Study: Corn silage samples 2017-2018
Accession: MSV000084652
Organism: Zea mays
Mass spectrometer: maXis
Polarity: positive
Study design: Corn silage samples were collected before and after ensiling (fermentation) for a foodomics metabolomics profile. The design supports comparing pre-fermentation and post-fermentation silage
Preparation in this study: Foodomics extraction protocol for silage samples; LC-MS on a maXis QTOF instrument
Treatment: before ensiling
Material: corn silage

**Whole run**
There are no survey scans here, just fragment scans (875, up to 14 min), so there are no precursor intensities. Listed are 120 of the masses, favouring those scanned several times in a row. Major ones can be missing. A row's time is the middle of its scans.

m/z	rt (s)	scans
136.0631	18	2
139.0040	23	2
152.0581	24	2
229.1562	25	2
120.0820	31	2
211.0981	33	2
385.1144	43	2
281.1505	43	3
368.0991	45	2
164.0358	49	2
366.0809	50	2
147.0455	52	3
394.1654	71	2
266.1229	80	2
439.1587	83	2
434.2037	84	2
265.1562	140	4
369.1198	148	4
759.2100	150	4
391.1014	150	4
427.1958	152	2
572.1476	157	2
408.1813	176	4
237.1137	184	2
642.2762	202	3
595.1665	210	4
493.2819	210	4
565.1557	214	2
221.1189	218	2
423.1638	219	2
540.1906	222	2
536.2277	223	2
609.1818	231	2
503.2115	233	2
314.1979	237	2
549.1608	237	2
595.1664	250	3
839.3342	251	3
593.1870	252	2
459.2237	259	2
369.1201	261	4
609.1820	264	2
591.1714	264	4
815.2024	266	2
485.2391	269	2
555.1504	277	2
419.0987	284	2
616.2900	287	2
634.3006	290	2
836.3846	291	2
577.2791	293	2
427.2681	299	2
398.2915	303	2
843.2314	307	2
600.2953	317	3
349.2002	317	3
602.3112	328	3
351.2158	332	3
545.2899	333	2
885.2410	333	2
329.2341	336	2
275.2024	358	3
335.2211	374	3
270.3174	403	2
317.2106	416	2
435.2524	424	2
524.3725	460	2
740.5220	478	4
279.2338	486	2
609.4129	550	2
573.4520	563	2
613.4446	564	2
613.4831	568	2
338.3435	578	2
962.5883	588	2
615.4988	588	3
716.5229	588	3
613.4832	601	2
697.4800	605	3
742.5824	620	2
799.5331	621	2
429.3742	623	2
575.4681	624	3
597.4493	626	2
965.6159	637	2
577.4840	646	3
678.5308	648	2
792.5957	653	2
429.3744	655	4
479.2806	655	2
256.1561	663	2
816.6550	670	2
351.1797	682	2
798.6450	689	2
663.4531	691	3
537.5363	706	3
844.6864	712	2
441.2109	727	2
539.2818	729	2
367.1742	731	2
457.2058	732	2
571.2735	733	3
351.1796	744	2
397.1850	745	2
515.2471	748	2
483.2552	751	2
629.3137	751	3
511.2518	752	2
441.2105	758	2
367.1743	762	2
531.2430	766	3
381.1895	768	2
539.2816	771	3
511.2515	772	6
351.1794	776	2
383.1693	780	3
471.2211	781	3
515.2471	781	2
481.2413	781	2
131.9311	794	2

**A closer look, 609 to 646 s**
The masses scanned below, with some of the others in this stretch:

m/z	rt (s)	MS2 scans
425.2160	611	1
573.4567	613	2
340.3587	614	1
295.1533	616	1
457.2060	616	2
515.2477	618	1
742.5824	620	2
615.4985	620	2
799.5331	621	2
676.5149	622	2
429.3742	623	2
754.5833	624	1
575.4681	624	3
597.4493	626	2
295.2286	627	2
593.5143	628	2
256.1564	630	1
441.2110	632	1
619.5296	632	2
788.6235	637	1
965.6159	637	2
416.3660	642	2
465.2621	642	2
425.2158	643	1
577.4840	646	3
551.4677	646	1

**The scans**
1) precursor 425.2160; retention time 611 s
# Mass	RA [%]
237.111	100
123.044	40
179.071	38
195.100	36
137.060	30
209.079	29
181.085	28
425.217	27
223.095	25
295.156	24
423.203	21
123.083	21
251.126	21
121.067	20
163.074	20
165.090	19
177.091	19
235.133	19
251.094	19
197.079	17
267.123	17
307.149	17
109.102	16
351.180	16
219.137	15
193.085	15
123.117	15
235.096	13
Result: Ion C20H34NaO8+, likely [M+Na]+ of C20H34O8; structure open.
Peak formulas, by exact mass:
- 425.217 = C20H34NaO8+ precursor
- 351.180 = C17H28NaO6+ (C3H6O2 lost)
- 267.123 = C12H20NaO5+
- 237.111 = C11H18NaO4+
- 235.133 = C12H20NaO3+
- 235.096 = C11H16NaO4+
- 223.095 = C10H16NaO4+
- 219.137 = C12H20NaO2+
- 209.079 = C9H14NaO4+
- 197.079 = C8H14NaO4+
- 195.100 = C9H16NaO3+
- 193.085 = C9H14NaO3+
- 181.085 = C8H14NaO3+
- 177.091 = C9H14NaO2+
- 165.090 = C8H14NaO2+
- 163.074 = C8H12NaO2+
- 123.117 = C9H15+
- 123.083 = C8H11O+
- 121.067 = C8H9O+
- 109.102 = C8H13+

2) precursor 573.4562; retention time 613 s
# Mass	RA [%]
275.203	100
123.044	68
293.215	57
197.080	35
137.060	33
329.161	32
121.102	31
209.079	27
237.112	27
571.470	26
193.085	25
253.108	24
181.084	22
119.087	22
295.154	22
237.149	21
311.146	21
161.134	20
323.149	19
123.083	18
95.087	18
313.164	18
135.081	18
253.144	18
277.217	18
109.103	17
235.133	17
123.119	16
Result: Fragments with one fitting formula: 123.119 C9H15+, 123.083 C8H11O+, 121.102 C9H13+, 119.087 C9H11+, 109.103 C8H13+, 95.087 C7H11+.

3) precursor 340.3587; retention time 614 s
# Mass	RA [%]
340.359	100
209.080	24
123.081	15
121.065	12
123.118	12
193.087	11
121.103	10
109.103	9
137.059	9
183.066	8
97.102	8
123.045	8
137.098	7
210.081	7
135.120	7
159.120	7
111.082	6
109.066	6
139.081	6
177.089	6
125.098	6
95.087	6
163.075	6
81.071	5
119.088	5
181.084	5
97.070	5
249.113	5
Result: Fragments with one fitting formula: 137.098 C9H13O+, 125.098 C8H13O+, 121.103 C9H13+, 119.088 C9H11+, 109.103 C8H13+, 97.102 C7H13+, 95.087 C7H11+, 81.071 C6H9+.

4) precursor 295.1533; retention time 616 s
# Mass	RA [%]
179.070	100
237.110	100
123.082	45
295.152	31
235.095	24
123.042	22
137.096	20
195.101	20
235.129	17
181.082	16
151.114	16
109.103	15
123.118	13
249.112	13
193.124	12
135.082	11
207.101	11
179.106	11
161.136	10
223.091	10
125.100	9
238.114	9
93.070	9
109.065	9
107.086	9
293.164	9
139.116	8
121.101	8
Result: Ion formula probably C16H23O5+. This spectrum alone may not be enough to confirm it.

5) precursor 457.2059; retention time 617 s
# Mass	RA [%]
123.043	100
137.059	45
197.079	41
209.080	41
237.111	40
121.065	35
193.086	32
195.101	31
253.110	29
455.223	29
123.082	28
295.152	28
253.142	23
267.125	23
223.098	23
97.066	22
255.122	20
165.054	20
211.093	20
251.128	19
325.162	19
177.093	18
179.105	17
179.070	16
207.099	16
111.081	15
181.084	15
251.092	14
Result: Ion C20H34NaO10+, likely [M+Na]+ of C20H34O10; structure open.
Peak formulas, by exact mass:
- 295.152 = C14H24NaO5+
- 255.122 = C11H20NaO5+
- 253.142 = C12H22NaO4+
- 253.110 = C13H17O5+
- 237.111 = C11H18NaO4+
- 209.080 = C9H14NaO4+
- 197.079 = C8H14NaO4+
- 195.101 = C9H16NaO3+
- 193.086 = C9H14NaO3+
- 181.084 = C8H14NaO3+
- 179.105 = C9H16NaO2+
- 179.070 = C8H12NaO3+
- 177.093 = C11H13O2+
- 165.054 = C7H10NaO3+
- 137.059 = C6H10NaO2+
- 123.082 = C8H11O+
- 123.043 = C5H8NaO2+
- 97.066 = C6H9O+

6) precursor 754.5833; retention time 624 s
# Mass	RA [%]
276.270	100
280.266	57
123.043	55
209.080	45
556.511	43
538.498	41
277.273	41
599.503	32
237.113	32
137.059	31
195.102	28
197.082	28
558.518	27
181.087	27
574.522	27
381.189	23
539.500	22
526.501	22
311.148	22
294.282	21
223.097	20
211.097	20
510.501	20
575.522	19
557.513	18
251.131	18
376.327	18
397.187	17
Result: Ion C43H80NO9+, likely [M+H]+ of C43H79NO9; structure open.
Peak formulas, by exact mass:
- 575.522 = C41H67O+
- 558.518 = C33H68NO5+
- 376.327 = C24H42NO2+
- 311.148 = C23H19O+
- 294.282 = C19H36NO+
- 280.266 = C18H34NO+
- 276.270 = C19H34N+
- 251.131 = C14H19O4+
- 237.113 = C13H17O4+
- 223.097 = C12H15O4+
- 211.097 = C11H15O4+
- 197.082 = C10H13O4+
- 195.102 = C11H15O3+
- 181.087 = C10H13O3+

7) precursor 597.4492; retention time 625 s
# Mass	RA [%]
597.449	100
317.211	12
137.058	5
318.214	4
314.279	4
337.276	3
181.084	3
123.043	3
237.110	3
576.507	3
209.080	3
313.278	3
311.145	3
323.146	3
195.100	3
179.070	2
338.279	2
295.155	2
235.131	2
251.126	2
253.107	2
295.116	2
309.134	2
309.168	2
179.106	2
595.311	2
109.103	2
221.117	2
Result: Fragments with one fitting formula: 109.103 C8H13+.

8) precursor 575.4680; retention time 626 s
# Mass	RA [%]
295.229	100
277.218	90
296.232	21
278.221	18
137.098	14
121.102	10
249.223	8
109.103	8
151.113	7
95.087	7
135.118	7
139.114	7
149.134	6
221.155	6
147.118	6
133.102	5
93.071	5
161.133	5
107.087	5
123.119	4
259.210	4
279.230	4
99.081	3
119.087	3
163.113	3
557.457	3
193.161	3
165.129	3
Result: Fragments with one fitting formula: 149.134 C11H17+, 135.118 C10H15+, 133.102 C10H13+, 109.103 C8H13+, 95.087 C7H11+, 93.071 C7H9+. Ranked ion formulas (unconfirmed): C31H63N2O7+, score 0.43.

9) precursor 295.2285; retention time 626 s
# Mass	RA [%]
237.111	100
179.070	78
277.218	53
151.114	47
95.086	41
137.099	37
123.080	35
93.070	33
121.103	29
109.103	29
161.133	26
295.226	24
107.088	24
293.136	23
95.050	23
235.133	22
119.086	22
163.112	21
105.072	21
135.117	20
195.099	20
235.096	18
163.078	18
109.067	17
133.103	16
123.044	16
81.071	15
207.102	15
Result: The ion is C18H31O3+.
Peak formulas, by exact mass:
- 277.218 = C18H29O2+ (H2O lost)
- 163.112 = C11H15O+
- 161.133 = C12H17+
- 151.114 = C10H15O+
- 137.099 = C9H13O+
- 135.117 = C10H15+
- 133.103 = C10H13+
- 123.080 = C8H11O+
- 123.044 = C7H7O2+
- 121.103 = C9H13+
- 119.086 = C9H11+
- 109.103 = C8H13+
- 109.067 = C7H9O+
- 105.072 = C8H9+
- 95.086 = C7H11+
- 95.050 = C6H7O+
- 93.070 = C7H9+
- 81.071 = C6H9+

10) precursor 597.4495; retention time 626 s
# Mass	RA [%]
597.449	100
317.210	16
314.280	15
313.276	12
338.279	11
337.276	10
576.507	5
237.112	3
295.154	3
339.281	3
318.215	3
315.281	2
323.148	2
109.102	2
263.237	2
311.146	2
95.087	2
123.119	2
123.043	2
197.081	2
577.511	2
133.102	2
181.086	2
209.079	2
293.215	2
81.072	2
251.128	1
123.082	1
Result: Fragments with one fitting formula: 123.119 C9H15+, 109.102 C8H13+, 95.087 C7H11+, 81.072 C6H9+.

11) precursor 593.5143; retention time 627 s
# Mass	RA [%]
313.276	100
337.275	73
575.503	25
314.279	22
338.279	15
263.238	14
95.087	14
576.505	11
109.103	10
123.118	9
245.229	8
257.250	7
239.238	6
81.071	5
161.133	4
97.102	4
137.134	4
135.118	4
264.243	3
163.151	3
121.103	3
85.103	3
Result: Ion formula probably C37H69O5+.
Peak formulas, by exact mass:
- 337.275 = C21H37O3+
- 313.276 = C19H37O3+
- 263.238 = C18H31O+
- 257.250 = C16H33O2+
- 245.229 = C18H29+
- 239.238 = C16H31O+
- 161.133 = C12H17+
- 123.118 = C9H15+
- 109.103 = C8H13+
- 97.102 = C7H13+
- 95.087 = C7H11+
- 81.071 = C6H9+

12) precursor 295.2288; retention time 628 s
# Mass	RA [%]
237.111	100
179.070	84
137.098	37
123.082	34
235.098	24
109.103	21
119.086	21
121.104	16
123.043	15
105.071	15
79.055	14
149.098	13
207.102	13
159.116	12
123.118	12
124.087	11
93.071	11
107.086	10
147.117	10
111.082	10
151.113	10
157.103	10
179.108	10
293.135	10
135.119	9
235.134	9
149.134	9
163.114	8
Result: The ion is C18H31O3+.

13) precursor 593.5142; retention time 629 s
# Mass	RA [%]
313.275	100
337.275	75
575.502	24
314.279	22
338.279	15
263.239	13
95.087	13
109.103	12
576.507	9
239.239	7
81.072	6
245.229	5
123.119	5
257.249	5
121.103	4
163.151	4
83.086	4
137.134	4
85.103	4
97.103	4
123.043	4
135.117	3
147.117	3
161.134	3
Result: Ion formula probably C37H69O5+.
Peak formulas, by exact mass:
- 337.275 = C21H37O3+
- 313.275 = C19H37O3+
- 263.239 = C18H31O+
- 257.249 = C16H33O2+
- 245.229 = C18H29+
- 239.239 = C16H31O+
- 163.151 = C12H19+
- 137.134 = C10H17+
- 123.119 = C9H15+
- 121.103 = C9H13+
- 109.103 = C8H13+
- 95.087 = C7H11+
- 85.103 = C6H13+
- 83.086 = C6H11+
- 81.072 = C6H9+

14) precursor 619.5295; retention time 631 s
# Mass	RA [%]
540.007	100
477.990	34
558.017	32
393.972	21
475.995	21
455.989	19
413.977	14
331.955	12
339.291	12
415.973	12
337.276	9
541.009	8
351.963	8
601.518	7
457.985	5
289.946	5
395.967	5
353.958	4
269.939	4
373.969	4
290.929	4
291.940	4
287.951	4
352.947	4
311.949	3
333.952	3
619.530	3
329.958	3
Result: Ion formula probably C39H71O5+. Some main peaks are unassigned, so the spectrum may be mixed.

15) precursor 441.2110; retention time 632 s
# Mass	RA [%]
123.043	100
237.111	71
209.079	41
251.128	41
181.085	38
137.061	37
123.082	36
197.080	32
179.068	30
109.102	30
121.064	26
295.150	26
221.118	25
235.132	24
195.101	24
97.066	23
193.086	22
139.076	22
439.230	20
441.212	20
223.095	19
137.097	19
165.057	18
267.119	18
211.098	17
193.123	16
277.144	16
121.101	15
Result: Ion C20H34NaO9+, likely [M+Na]+ of C20H34O9; structure open. This scan alone may not settle the call.
Peak formulas, by exact mass:
- 441.212 = C20H34NaO9+ precursor
- 277.144 = C14H22NaO4+
- 251.128 = C12H20NaO4+
- 237.111 = C11H18NaO4+
- 235.132 = C12H20NaO3+
- 223.095 = C10H16NaO4+
- 209.079 = C9H14NaO4+
- 197.080 = C8H14NaO4+
- 195.101 = C9H16NaO3+
- 181.085 = C8H14NaO3+
- 165.057 = C9H9O3+
- 139.076 = C8H11O2+
- 137.061 = C8H9O2+
- 123.082 = C8H11O+
- 123.043 = C5H8NaO2+
- 121.064 = C6H10NaO+
- 109.102 = C8H13+
- 97.066 = C6H9O+

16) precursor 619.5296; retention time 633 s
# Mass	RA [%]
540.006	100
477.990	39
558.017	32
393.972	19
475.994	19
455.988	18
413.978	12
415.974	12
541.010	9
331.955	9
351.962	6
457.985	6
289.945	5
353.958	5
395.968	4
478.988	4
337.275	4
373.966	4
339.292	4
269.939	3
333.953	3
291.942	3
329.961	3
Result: Ion formula probably C39H71O5+. Some main peaks are unassigned, so the spectrum may be mixed.

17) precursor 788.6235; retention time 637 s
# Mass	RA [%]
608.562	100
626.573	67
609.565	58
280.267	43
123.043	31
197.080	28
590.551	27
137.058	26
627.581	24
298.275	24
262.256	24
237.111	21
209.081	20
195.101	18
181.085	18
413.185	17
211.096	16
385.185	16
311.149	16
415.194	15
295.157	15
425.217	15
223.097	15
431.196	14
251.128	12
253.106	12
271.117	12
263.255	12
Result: A weak lead: HexCer 38:1;O4, C44H85NO10, [M+H]+.
Peak formulas, by exact mass:
- 627.581 = C42H75O3+
- 626.573 = C38H76NO5+
- 609.565 = C42H73O2+
- 608.562 = C38H74NO4+
- 311.149 = C16H23O6+
- 298.275 = C18H36NO2+
- 295.157 = C16H23O5+
- 280.267 = C18H34NO+
- 262.256 = C18H32N+
- 223.097 = C12H15O4+

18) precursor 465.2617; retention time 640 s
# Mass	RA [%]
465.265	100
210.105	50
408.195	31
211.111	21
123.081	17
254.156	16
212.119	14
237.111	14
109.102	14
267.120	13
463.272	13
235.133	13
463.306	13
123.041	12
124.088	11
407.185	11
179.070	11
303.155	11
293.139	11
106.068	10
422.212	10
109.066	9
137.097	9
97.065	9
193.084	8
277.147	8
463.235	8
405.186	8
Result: Fragments with one fitting formula: 109.102 C8H13+. Ranked ion formulas (unconfirmed): C24H37N2O7+, score 0.12.

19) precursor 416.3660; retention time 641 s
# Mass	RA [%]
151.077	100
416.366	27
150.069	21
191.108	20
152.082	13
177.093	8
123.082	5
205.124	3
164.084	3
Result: Ranked ion formulas (unconfirmed): C26H46N3O+, score 0.24.

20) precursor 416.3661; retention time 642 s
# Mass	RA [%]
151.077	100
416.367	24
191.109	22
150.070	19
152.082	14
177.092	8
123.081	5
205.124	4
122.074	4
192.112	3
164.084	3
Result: Ranked ion formulas (unconfirmed): C26H46N3O+, score 0.14.

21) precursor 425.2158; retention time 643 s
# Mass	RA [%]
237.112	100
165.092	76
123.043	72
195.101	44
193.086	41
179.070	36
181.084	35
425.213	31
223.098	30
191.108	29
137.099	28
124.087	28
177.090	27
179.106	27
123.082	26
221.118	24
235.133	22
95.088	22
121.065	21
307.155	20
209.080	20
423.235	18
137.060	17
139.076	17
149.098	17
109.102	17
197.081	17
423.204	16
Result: Ion formula probably C20H34NaO8+. This scan alone may not settle the call.
Peak formulas, by exact mass:
- 237.112 = C11H18NaO4+
- 235.133 = C12H20NaO3+
- 209.080 = C9H14NaO4+
- 195.101 = C9H16NaO3+
- 181.084 = C8H14NaO3+
- 179.106 = C9H16NaO2+
- 179.070 = C8H12NaO3+
- 177.090 = C9H14NaO2+
- 165.092 = C10H13O2+
- 149.098 = C10H13O+
- 137.060 = C8H9O2+
- 123.082 = C8H11O+
- 123.043 = C5H8NaO2+
- 109.102 = C8H13+
- 95.088 = C7H11+

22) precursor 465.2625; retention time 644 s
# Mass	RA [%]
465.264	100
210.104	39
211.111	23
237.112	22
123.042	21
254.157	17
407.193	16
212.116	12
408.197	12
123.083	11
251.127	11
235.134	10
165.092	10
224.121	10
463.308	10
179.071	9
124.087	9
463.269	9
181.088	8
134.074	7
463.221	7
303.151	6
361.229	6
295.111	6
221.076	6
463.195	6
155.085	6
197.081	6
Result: Fragments with one fitting formula: 123.083 C8H11O+. Ranked ion formulas (unconfirmed): C24H37N2O7+, score 0.13.

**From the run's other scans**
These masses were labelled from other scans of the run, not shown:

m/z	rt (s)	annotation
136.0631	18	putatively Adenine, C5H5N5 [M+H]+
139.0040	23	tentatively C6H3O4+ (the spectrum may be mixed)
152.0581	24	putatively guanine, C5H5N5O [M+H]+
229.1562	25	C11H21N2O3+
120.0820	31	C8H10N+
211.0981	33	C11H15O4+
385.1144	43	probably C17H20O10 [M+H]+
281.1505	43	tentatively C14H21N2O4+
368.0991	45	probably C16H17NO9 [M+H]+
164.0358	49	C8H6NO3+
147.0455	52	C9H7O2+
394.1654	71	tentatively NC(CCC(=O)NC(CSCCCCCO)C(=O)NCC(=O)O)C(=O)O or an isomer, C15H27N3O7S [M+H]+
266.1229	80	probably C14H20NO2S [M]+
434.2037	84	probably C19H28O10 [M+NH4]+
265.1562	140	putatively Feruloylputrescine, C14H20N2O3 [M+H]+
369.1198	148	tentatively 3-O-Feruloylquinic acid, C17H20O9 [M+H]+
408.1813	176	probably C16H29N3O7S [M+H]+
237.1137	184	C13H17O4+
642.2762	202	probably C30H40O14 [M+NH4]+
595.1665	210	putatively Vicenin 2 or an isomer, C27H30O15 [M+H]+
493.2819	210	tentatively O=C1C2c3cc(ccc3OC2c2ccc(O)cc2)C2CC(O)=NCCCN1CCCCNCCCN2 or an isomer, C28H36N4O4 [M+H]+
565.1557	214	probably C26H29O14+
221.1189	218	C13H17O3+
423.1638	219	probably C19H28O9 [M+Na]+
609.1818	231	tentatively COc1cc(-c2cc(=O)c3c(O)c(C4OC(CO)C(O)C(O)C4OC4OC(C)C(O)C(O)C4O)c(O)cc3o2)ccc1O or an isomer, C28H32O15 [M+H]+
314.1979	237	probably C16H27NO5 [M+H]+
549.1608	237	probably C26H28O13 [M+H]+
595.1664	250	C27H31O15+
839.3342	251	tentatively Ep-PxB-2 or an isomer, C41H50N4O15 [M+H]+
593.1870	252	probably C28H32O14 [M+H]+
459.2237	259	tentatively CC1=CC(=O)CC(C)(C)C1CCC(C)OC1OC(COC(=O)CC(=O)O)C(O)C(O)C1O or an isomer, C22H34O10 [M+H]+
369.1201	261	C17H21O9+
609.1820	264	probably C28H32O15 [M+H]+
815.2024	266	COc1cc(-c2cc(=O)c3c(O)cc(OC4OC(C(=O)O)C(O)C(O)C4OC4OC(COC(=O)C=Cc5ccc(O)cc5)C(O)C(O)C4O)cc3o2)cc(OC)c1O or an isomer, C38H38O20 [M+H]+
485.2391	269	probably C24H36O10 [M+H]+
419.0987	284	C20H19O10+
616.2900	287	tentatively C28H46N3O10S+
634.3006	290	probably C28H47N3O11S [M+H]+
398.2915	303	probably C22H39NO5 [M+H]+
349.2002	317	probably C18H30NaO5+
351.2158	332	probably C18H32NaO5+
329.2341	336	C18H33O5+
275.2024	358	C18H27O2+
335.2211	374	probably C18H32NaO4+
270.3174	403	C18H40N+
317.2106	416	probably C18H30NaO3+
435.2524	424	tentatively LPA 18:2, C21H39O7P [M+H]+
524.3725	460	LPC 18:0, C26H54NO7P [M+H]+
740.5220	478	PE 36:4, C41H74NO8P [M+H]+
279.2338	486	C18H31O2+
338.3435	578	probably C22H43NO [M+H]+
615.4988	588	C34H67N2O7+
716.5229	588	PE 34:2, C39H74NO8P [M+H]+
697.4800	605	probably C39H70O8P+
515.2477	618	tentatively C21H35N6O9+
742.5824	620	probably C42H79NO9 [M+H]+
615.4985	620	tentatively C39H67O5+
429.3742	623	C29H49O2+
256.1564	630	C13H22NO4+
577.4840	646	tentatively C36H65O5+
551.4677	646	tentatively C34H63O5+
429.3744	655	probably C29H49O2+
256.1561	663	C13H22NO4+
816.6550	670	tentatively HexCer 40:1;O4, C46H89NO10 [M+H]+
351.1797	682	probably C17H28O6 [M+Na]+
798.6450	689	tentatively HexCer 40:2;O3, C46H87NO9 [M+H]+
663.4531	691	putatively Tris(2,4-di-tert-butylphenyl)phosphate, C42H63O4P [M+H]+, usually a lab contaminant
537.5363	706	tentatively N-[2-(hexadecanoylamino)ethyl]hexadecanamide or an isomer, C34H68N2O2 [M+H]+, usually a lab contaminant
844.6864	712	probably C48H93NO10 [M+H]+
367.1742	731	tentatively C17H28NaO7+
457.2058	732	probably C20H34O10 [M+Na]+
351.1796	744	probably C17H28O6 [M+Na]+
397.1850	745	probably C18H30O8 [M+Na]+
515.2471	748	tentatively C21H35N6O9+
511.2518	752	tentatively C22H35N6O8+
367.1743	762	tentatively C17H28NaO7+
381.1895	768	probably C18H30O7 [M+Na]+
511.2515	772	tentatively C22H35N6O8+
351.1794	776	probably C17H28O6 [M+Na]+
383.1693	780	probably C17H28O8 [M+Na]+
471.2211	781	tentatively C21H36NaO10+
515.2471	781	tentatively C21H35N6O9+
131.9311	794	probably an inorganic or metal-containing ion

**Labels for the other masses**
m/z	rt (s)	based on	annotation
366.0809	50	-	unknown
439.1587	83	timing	probably [M+Na]+ of the molecule that gives 434.2037 (C19H28O10)
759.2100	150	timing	probably [2M+Na]+ of the molecule that gives 369.1198 (tentatively 3-O-Feruloylquinic acid)
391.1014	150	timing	probably [M+Na]+ of the molecule that gives 369.1198 (tentatively 3-O-Feruloylquinic acid)
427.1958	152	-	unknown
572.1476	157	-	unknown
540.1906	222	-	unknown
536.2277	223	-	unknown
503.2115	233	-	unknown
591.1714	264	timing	probably [M+H-H2O]+ of the molecule that gives 609.1820 (C28H32O15)
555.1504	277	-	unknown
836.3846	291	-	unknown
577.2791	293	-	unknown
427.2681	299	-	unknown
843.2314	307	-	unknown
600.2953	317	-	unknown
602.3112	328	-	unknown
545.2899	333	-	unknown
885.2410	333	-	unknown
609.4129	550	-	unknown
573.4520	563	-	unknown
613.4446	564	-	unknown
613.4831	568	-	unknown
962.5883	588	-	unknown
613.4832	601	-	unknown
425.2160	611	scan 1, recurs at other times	probably C20H34O8 [M+Na]+ (perhaps background, or a peak's tail)
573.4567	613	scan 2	unknown
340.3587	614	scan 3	unknown
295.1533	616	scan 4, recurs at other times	tentatively C16H23O5+ (perhaps background, or a peak's tail)
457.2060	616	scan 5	probably C20H34O10 [M+Na]+
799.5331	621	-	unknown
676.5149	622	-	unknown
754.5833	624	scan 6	probably C43H79NO9 [M+H]+
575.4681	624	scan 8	unknown
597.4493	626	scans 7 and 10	unknown
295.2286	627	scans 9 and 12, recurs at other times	C18H31O3+ (perhaps background, or a peak's tail)
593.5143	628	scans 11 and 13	tentatively C37H69O5+
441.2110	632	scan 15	probably C20H34O9 [M+Na]+
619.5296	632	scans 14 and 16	tentatively C39H71O5+ (the spectrum may be mixed)
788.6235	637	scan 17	tentatively HexCer 38:1;O4, C44H85NO10 [M+H]+
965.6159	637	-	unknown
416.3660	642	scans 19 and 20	unknown
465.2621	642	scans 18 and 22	unknown
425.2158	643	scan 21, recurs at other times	tentatively C20H34NaO8+ (perhaps background, or a peak's tail)
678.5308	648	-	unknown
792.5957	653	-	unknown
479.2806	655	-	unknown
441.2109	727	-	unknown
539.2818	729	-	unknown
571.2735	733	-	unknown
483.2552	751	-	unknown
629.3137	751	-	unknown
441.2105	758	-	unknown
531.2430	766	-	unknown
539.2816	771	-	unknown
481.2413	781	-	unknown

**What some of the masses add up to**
- At 84 s, 2 masses probably come from one molecule, C19H28O10: 434.2037 [M+NH4]+ and 439.1587 [M+Na]+.
- At 148 s, 3 masses probably come from one molecule, tentatively 3-O-Feruloylquinic acid (C17H20O9): 369.1198 [M+H]+, 391.1014 [M+Na]+ and 759.2100 [2M+Na]+.
- At 264 s, 2 masses probably come from one molecule, C28H32O15: 609.1820 [M+H]+ and 591.1714 [M+H-H2O]+.